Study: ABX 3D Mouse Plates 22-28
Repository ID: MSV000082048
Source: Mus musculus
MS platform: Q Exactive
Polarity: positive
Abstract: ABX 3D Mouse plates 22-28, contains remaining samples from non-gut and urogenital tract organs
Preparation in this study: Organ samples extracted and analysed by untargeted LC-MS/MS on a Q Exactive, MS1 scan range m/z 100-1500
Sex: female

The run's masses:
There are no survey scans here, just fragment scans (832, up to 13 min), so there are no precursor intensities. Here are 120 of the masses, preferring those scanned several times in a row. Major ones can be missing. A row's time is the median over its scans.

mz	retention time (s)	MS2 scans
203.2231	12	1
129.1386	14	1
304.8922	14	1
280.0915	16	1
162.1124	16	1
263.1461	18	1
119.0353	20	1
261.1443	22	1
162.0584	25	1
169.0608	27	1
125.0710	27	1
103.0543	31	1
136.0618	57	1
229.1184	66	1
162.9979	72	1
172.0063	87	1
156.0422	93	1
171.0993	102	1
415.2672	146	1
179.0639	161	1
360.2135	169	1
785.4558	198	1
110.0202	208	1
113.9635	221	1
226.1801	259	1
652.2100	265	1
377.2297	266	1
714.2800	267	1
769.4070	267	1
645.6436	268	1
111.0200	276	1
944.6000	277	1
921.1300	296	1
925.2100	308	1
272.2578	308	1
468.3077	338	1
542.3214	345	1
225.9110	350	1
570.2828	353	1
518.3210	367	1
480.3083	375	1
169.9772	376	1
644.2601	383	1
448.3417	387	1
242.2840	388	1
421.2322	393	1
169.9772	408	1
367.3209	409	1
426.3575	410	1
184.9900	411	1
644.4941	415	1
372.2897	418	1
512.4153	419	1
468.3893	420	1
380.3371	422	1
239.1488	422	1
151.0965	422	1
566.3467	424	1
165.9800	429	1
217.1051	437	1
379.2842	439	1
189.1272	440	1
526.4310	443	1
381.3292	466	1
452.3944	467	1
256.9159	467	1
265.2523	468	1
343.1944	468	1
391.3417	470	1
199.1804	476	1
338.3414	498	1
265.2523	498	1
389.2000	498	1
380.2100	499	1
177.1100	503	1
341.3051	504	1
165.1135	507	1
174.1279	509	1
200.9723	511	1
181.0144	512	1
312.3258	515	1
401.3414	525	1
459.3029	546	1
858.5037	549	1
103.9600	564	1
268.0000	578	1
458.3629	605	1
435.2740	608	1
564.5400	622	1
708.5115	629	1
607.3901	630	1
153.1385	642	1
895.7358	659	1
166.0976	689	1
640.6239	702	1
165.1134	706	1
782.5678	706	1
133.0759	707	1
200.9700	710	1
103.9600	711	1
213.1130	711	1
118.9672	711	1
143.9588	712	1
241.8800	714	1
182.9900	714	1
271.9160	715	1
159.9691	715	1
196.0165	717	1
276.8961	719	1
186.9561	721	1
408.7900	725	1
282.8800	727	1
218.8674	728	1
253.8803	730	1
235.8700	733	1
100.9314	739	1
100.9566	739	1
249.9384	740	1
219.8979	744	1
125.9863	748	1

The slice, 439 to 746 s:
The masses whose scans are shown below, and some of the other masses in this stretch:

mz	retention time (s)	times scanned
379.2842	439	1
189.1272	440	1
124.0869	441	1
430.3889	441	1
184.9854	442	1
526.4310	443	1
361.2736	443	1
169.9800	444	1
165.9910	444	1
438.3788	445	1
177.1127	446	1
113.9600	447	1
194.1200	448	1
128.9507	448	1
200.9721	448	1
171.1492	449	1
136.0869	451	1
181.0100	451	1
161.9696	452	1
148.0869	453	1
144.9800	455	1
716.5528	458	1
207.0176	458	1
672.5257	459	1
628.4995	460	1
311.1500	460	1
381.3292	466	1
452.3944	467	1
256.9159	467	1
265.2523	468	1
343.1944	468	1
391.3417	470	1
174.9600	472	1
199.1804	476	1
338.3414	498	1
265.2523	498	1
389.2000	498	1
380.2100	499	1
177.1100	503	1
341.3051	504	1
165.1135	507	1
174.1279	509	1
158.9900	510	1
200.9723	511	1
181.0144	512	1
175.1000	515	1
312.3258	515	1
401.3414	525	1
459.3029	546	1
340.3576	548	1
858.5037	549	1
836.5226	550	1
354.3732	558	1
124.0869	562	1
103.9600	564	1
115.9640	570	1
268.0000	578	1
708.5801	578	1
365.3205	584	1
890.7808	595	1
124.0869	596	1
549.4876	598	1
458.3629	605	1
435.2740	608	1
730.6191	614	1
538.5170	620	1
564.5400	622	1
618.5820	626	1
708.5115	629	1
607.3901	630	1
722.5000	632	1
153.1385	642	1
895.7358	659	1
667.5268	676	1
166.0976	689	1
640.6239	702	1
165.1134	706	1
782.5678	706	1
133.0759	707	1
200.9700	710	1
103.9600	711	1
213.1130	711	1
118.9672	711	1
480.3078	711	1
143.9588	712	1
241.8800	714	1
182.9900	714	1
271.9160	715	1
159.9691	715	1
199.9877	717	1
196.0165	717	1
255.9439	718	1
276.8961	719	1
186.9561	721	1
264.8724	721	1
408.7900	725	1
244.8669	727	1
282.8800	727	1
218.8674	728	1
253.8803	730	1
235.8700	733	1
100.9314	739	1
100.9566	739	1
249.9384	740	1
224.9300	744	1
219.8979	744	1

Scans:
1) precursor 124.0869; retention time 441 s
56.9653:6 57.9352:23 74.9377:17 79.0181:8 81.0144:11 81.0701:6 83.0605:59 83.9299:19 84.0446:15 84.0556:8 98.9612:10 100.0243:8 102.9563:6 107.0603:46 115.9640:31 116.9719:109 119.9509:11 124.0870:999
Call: The ion is C6H10N3+.

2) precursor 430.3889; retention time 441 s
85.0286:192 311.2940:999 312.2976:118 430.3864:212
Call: Best ion formula, uncertain: C25H52NO4+. Confidence 0.87.
Peak assignments:
- 430.3864 C25H52NO4+ precursor
- 311.2940 C20H39O2+
- 85.0286 C4H5O2+
Possible structures for C25H52NO4 [M]+ (probability):
- 0.45 bis(2-hydroxyethyl)-methyl-(2-octadecanoyloxyethyl)azanium, CCCCCCCCCCCCCCCCCC(=O)OCC[N+](C)(CCO)CCO
- 0.55 not listed

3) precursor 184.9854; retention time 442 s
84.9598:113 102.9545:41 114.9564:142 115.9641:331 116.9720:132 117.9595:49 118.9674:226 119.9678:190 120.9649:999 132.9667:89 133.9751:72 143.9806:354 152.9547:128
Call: Likely inorganic or metal-containing ion. Confidence 0.80.

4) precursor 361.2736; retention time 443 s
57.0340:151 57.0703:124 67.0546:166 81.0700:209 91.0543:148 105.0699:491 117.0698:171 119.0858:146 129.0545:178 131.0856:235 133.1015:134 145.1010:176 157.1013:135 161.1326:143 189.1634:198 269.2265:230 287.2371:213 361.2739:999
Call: Tentatively the lipid MG 20:4 (C23H38O4, [M+H-H2O]+). Confidence 0.53.
Peak assignments:
- 361.2739 C23H37O3+ precursor
- 287.2371 C20H31O+
- 269.2265 C20H29+
- 189.1634 C14H21+
- 161.1326 C12H17+
- 157.1013 C12H13+
- 145.1010 C11H13+
- 133.1015 C10H13+
- 131.0856 C10H11+
- 129.0545 C6H9O3+
- 119.0858 C9H11+
- 117.0698 C9H9+
- 105.0699 C8H9+
- 91.0543 C7H7+
- 81.0700 C6H9+
- 67.0546 C5H7+
- 57.0703 C4H9+
- 57.0340 C3H5O+

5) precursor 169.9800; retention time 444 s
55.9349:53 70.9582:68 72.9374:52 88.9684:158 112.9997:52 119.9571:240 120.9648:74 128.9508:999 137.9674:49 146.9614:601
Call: Likely inorganic or metal-containing ion. Confidence 0.80.

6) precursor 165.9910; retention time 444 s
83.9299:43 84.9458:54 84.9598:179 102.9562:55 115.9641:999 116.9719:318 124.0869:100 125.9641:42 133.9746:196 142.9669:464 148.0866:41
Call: Likely inorganic or metal-containing ion. Confidence 0.80.

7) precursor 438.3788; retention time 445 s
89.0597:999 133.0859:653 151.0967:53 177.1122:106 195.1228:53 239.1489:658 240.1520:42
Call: Ion C23H52NO6+, likely [M+NH4]+ of C23H48O6; structure open. Confidence 0.89. Likely class: Organooxygen compounds.
Peak assignments:
- 239.1489 C10H23O6+
- 195.1228 C8H19O5+
- 151.0967 C6H15O4+
Possible structures for C23H48O6 [M+NH4]+ (probability):
- 0.20 2-[2-[2-[2-(2-tridecoxyethoxy)ethoxy]ethoxy]ethoxy]ethanol, CCCCCCCCCCCCCOCCOCCOCCOCCOCCO
- 0.11 CCCCCCCCCCCC(C)OCCOCCOCCOCCOCCO (in silico)
- 0.69 not listed

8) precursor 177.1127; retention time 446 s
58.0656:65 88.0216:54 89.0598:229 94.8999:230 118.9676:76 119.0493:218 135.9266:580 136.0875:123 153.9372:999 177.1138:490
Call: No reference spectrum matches. No formula scored well. Fragments with one fitting formula: 89.0598 C4H9O2+, 58.0656 C3H8N+.

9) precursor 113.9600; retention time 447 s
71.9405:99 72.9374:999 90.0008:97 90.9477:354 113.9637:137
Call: Likely inorganic or metal-containing ion. Confidence 0.80.

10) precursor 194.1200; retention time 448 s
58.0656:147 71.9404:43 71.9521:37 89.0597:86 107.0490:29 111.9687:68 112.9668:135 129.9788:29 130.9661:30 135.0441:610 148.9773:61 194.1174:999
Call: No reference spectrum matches. No formula scored well. Fragments with one fitting formula: 89.0597 C4H9O2+, 58.0656 C3H8N+.

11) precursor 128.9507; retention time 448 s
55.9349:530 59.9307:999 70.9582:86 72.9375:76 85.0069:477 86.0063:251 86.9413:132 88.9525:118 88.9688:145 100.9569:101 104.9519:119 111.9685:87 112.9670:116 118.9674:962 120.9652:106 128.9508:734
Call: Likely inorganic or metal-containing ion. Confidence 0.80.

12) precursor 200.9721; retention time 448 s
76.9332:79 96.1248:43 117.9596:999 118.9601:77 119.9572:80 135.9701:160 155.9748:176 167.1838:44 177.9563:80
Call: Likely inorganic or metal-containing ion. Confidence 0.80.

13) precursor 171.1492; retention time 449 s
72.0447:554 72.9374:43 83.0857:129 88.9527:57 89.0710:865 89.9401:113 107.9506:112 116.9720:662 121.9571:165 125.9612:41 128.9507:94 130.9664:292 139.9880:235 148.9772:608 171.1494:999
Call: Tentatively 3-Cyclohexyl-1,1-dimethylurea, CN(C)C(=O)NC1CCCCC1 or a related isomer (C9H18N2O, [M+H]+).

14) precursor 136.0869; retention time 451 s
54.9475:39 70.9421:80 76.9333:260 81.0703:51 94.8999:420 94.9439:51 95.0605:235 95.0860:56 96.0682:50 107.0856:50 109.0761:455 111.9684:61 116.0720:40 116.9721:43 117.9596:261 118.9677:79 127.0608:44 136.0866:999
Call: The ion is C7H10N3+.

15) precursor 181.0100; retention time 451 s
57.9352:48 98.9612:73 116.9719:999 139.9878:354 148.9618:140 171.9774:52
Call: Likely inorganic or metal-containing ion. Confidence 0.80.

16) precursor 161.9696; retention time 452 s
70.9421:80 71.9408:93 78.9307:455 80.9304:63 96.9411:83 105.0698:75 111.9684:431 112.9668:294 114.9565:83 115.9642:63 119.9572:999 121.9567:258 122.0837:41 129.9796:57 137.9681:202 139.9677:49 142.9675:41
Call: Likely inorganic or metal-containing ion. Confidence 0.80.

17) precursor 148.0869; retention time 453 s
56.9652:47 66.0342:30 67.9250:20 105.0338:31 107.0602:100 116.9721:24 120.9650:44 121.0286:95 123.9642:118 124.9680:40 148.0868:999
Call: Best ion formula, uncertain: C8H10N3+.

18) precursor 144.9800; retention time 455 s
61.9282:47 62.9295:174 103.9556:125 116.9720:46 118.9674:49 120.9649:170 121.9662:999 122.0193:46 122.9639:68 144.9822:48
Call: Likely inorganic or metal-containing ion. Confidence 0.80.

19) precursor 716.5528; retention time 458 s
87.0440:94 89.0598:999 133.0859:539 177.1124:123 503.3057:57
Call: Ion C36H78NO12+, likely [M+NH4]+ of C36H74O12; structure open. Confidence 0.76. Likely class: Organooxygen compounds.
Peak assignments:
- 503.3057 C22H47O12+
- 177.1124 C8H17O4+
- 133.0859 C6H13O3+
- 89.0598 C4H9O2+
- 87.0440 C4H7O2+
Possible structures for C36H74O12 [M+NH4]+ (probability):
- 0.46 CCCCCCCCCCCCCCOCCOCCOCCOCCOCCOCCOCCOCCOCCOCCOCCO
- 0.54 not listed

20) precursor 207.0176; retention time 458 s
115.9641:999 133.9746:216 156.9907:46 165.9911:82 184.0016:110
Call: Likely inorganic or metal-containing ion. Confidence 0.80.

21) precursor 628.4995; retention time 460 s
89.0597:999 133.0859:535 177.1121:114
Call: Tentatively CCCCCCCCCCCCCCOCCOCCOCCOCCOCCOCCOCCOCCOCCO or a related isomer (C32H66O10, [M+NH4]+). Confidence 0.66. Likely class: Organooxygen compounds.
Peak assignments:
- 177.1121 C8H17O4+
- 133.0859 C6H13O3+
- 89.0597 C4H9O2+

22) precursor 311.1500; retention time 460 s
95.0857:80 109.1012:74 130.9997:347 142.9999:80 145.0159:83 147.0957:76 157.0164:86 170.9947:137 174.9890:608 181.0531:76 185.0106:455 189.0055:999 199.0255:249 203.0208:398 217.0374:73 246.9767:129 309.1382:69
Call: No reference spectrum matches. No formula scored well. Fragments with one fitting formula: 109.1012 C8H13+, 95.0857 C7H11+.

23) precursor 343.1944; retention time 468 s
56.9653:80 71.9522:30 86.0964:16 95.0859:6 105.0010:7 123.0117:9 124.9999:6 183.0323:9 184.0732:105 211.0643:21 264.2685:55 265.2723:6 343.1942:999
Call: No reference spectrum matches. No formula scored well. Fragments with one fitting formula: 95.0859 C7H11+, 86.0964 C5H12N+.

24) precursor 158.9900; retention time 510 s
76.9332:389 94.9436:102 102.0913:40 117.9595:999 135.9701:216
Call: Likely inorganic or metal-containing ion. Confidence 0.80.

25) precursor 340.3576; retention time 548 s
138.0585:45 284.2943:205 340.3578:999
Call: The ion is C22H46NO+. This scan alone may not settle the call. Confidence 0.91.
Peak assignments:
- 340.3578 C22H46NO+ precursor
- 284.2943 C18H38NO+
Possible structures for C22H45NO [M+H]+ (probability):
- 0.18 Docosanamide, CCCCCCCCCCCCCCCCCCCCCC(N)=O
- 0.04 N-butyloctadecanamide, CCCCCCCCCCCCCCCCCC(=O)NCCCC
- 0.78 not listed

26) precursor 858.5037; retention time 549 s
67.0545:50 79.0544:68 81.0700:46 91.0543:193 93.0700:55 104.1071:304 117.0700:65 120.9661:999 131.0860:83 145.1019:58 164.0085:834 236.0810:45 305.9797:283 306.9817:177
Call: The ion is C49H74NNaO8P+. Confidence 0.93. Likely class: Glycerophospholipids. This ion alone may not settle the call.
Peak assignments:
- 164.0085 C2H8NNaO4P+
- 145.1019 C11H13+
- 131.0860 C10H11+
- 117.0700 C9H9+
- 104.1071 C5H14NO+
- 93.0700 C7H9+
- 91.0543 C7H7+
- 81.0700 C6H9+
- 79.0544 C6H7+
- 67.0545 C5H7+

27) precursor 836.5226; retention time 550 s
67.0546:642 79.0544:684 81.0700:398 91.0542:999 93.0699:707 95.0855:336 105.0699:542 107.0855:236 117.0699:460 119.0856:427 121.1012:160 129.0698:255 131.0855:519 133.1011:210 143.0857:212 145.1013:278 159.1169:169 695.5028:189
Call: [M+H]+ of C49H74NO8P. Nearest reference: PE 44:12; the fit is partial. Belongs to phosphatidylethanolamine.
Peak assignments:
- 695.5028 C47H67O4+
- 159.1169 C12H15+
- 145.1013 C11H13+
- 143.0857 C11H11+
- 133.1011 C10H13+
- 131.0855 C10H11+
- 129.0698 C10H9+
- 121.1012 C9H13+
- 119.0856 C9H11+
- 117.0699 C9H9+
- 107.0855 C8H11+
- 105.0699 C8H9+
- 95.0855 C7H11+
- 93.0699 C7H9+
- 91.0542 C7H7+

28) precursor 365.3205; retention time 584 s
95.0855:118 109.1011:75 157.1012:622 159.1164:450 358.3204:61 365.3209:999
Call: Best ion formula, uncertain: C27H41+. This ion alone may not settle the call. Confidence 0.81.
Peak assignments:
- 365.3209 C27H41+ precursor
- 159.1164 C12H15+
- 157.1012 C12H13+
- 109.1011 C8H13+
- 95.0855 C7H11+

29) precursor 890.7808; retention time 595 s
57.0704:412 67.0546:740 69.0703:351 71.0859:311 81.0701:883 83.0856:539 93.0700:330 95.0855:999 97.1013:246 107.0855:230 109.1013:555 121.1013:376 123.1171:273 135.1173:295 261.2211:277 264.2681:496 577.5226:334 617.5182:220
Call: The ion is C55H104NO7+. This scan alone may not settle the call. Confidence 0.92.
Peak assignments:
- 264.2681 C18H34N+
- 261.2211 C18H29O+
- 135.1173 C10H15+
- 123.1171 C9H15+
- 121.1013 C9H13+
- 109.1013 C8H13+
- 107.0855 C8H11+
- 97.1013 C7H13+
- 95.0855 C7H11+
- 93.0700 C7H9+
- 83.0856 C6H11+
- 81.0701 C6H9+
- 71.0859 C5H11+
- 69.0703 C5H9+
- 67.0546 C5H7+
- 57.0704 C4H9+

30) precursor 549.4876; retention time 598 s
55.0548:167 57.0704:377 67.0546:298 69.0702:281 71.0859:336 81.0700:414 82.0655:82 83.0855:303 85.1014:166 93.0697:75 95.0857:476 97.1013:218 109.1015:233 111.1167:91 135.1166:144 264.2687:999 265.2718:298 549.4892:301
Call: The ion is C35H65O4+. Confidence 0.98. Likely class: Glycerolipids. This scan alone may not settle the call.
Peak assignments:
- 549.4892 C35H65O4+ precursor
- 135.1166 C10H15+
- 111.1167 C8H15+
- 109.1015 C8H13+
- 97.1013 C7H13+
- 95.0857 C7H11+
- 93.0697 C7H9+
- 85.1014 C6H13+
- 83.0855 C6H11+
- 81.0700 C6H9+
- 71.0859 C5H11+
- 69.0702 C5H9+
- 67.0546 C5H7+
- 57.0704 C4H9+
- 55.0548 C4H7+

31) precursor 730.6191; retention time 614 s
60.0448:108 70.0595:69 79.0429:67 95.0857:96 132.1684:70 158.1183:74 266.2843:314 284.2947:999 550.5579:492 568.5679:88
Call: Probably HexCer 36:0;O2, C42H83NO8, as [M+H]+. Confidence 0.75.
Peak assignments:
- 568.5679 C36H74NO3+
- 550.5579 C36H72NO2+
- 284.2947 C18H38NO+
- 266.2843 C18H36N+
- 158.1183 C8H16NO2+
- 95.0857 C7H11+
- 60.0448 C2H6NO+

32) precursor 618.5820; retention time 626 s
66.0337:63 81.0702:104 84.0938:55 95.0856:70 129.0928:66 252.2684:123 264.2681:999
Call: Tentatively the lipid Cer 40:3;O2 (C40H75NO3, [M+H]+). Confidence 0.55.
Peak assignments:
- 264.2681 C18H34N+
- 252.2684 C17H34N+
- 95.0856 C7H11+
- 81.0702 C6H9+
- 66.0337 C4H4N+

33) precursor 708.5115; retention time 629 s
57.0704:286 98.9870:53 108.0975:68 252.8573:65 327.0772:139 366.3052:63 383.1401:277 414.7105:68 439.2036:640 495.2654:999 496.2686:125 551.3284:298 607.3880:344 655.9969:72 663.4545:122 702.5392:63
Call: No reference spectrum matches. No formula scored well. Mass differences fit C2H7N to 663.4545. Fragments with one fitting formula: 57.0704 C4H9+.

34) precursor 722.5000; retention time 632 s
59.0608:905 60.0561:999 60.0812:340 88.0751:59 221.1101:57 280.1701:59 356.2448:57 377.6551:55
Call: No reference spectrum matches. No formula scored well. Fragments with one fitting formula: 88.0751 C4H10NO+, 60.0812 C3H10N+, 59.0608 C2H7N2+.

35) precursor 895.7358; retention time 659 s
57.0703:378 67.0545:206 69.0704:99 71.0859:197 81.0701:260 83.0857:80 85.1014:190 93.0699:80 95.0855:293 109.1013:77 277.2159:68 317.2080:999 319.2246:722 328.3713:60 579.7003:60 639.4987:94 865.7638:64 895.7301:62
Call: Best ion formula, uncertain: C55H100NaO7+.
Peak assignments:
- 895.7301 C55H100NaO7+ precursor
- 639.4987 C39H68NaO5+
- 319.2246 C18H32NaO3+
- 317.2080 C18H30NaO3+
- 277.2159 C18H29O2+
- 109.1013 C8H13+
- 95.0855 C7H11+
- 93.0699 C7H9+
- 85.1014 C6H13+
- 83.0857 C6H11+
- 81.0701 C6H9+
- 71.0859 C5H11+
- 69.0704 C5H9+
- 67.0545 C5H7+
- 57.0703 C4H9+

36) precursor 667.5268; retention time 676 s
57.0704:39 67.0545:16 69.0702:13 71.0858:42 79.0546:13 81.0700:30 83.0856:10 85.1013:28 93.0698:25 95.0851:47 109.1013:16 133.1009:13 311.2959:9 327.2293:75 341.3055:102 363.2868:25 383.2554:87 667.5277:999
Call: Ion C41H72NaO5+, likely [M+Na]+ of C41H72O5; structure open. Confidence 0.89. Likely class: Glycerolipids.
Peak assignments:
- 667.5277 C41H72NaO5+ precursor
- 383.2554 C23H36NaO3+
- 363.2868 C21H40NaO3+
- 341.3055 C21H41O3+
- 327.2293 C20H32NaO2+
- 133.1009 C10H13+
- 109.1013 C8H13+
- 95.0851 C7H11+
- 93.0698 C7H9+
- 85.1013 C6H13+
- 83.0856 C6H11+
- 81.0700 C6H9+
- 79.0546 C6H7+
- 71.0858 C5H11+
- 69.0702 C5H9+
- 67.0545 C5H7+
- 57.0704 C4H9+

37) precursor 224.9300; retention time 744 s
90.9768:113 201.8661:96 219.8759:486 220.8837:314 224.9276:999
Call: Likely inorganic or metal-containing ion. This scan alone may not settle the call. Confidence 0.77.

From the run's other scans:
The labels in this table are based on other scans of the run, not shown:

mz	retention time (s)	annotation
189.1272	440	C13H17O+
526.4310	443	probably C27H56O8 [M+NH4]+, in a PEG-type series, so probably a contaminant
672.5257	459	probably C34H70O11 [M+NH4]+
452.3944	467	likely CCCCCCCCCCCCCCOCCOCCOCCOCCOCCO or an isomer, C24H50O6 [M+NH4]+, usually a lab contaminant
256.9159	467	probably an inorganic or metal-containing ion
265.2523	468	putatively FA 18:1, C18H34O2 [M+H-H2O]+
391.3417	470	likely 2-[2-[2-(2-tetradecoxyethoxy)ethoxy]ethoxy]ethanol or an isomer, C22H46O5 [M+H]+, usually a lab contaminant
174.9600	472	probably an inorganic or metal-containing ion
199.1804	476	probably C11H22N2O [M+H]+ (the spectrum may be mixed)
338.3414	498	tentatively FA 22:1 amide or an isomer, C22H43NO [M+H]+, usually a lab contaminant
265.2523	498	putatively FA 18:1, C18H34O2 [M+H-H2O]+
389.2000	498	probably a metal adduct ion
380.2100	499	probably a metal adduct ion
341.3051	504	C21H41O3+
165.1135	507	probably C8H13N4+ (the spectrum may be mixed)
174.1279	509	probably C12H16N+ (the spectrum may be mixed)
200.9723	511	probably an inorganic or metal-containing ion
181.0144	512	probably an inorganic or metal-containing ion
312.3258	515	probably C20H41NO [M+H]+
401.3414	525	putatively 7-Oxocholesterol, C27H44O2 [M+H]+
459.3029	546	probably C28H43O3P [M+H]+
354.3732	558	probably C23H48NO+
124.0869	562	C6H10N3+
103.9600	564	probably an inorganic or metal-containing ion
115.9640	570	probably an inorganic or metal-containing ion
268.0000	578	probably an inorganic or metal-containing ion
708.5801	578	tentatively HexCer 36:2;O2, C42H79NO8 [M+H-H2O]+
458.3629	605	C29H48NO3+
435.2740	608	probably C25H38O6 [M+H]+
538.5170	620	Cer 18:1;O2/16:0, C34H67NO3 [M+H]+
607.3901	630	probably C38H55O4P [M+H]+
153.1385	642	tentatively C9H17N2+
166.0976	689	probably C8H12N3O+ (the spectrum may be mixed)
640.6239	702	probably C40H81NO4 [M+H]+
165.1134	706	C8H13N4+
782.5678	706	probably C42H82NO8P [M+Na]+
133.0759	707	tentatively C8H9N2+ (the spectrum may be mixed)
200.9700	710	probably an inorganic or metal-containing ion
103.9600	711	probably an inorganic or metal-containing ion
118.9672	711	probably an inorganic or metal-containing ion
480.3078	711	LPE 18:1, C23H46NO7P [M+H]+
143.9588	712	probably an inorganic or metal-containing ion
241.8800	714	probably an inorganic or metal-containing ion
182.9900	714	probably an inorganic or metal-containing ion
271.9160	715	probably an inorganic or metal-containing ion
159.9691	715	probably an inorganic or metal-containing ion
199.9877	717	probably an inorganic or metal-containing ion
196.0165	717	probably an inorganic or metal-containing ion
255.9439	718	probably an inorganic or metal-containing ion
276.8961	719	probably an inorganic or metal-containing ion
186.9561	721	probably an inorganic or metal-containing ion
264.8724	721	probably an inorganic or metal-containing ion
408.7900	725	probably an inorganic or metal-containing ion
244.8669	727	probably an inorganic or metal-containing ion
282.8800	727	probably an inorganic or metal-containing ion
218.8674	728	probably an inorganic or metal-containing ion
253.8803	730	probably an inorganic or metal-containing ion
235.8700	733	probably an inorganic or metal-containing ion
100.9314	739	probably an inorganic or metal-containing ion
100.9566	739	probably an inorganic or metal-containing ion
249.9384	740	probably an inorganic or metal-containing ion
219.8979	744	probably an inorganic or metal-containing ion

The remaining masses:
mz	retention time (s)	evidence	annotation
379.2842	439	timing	probably [M+H]+ of the molecule that gives 361.2736 (tentatively MG 20:4)
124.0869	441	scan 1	probably C6H10N3+
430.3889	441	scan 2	tentatively C25H52NO4+
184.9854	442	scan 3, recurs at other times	probably an inorganic or metal-containing ion (perhaps background, or a peak's tail)
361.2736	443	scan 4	tentatively MG 20:4, C23H38O4 [M+H-H2O]+
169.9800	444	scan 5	probably an inorganic or metal-containing ion
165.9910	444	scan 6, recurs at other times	probably an inorganic or metal-containing ion (perhaps background, or a peak's tail)
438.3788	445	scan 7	probably C23H48O6 [M+NH4]+, in a PEG-type series, so probably a contaminant
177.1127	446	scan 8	unassigned
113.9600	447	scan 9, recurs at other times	probably an inorganic or metal-containing ion (perhaps background, or a peak's tail)
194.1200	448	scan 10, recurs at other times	unassigned (perhaps background, or a peak's tail)
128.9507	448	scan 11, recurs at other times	probably an inorganic or metal-containing ion (perhaps background, or a peak's tail)
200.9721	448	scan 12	probably an inorganic or metal-containing ion
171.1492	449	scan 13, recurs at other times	tentatively 3-Cyclohexyl-1,1-dimethylurea or an isomer, C9H18N2O [M+H]+ (perhaps background, or a peak's tail)
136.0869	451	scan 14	probably C7H10N3+
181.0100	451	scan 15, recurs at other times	probably an inorganic or metal-containing ion (perhaps background, or a peak's tail)
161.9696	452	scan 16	probably an inorganic or metal-containing ion
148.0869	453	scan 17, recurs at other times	tentatively C8H10N3+ (perhaps background, or a peak's tail)
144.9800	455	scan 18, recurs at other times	probably an inorganic or metal-containing ion (perhaps background, or a peak's tail)
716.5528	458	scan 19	probably C36H74O12 [M+NH4]+
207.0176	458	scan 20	probably an inorganic or metal-containing ion
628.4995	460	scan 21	tentatively CCCCCCCCCCCCCCOCCOCCOCCOCCOCCOCCOCCOCCOCCO or an isomer, C32H66O10 [M+NH4]+, usually a lab contaminant
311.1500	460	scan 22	unassigned
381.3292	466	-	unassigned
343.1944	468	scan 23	unassigned
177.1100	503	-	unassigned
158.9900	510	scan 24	probably an inorganic or metal-containing ion
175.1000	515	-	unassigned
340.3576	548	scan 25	probably C22H46NO+
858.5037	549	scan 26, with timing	probably [M+Na]+ of the molecule that gives 836.5226 (tentatively PE 44:12 or an isomer)
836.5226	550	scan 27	tentatively PE 44:12 or an isomer, C49H74NO8P [M+H]+
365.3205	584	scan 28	tentatively C27H41+
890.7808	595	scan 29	probably C55H104NO7+
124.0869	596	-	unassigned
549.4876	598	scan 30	probably C35H65O4+
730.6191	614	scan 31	likely HexCer 36:0;O2, C42H83NO8 [M+H]+
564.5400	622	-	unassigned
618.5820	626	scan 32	tentatively Cer 40:3;O2, C40H75NO3 [M+H]+
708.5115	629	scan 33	unassigned
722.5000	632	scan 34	unassigned
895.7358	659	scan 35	tentatively C55H100NaO7+
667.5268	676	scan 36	probably C41H72O5 [M+Na]+
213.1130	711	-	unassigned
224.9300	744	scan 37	probably an inorganic or metal-containing ion

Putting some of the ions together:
- At 443 s, 2 masses probably come from one molecule, tentatively MG 20:4 (C23H38O4): 361.2736 [M+H-H2O]+ and 379.2842 [M+H]+.
- At 550 s, 2 masses probably come from one molecule, tentatively PE 44:12 or an isomer (C49H74NO8P): 836.5226 [M+H]+ and 858.5037 [M+Na]+.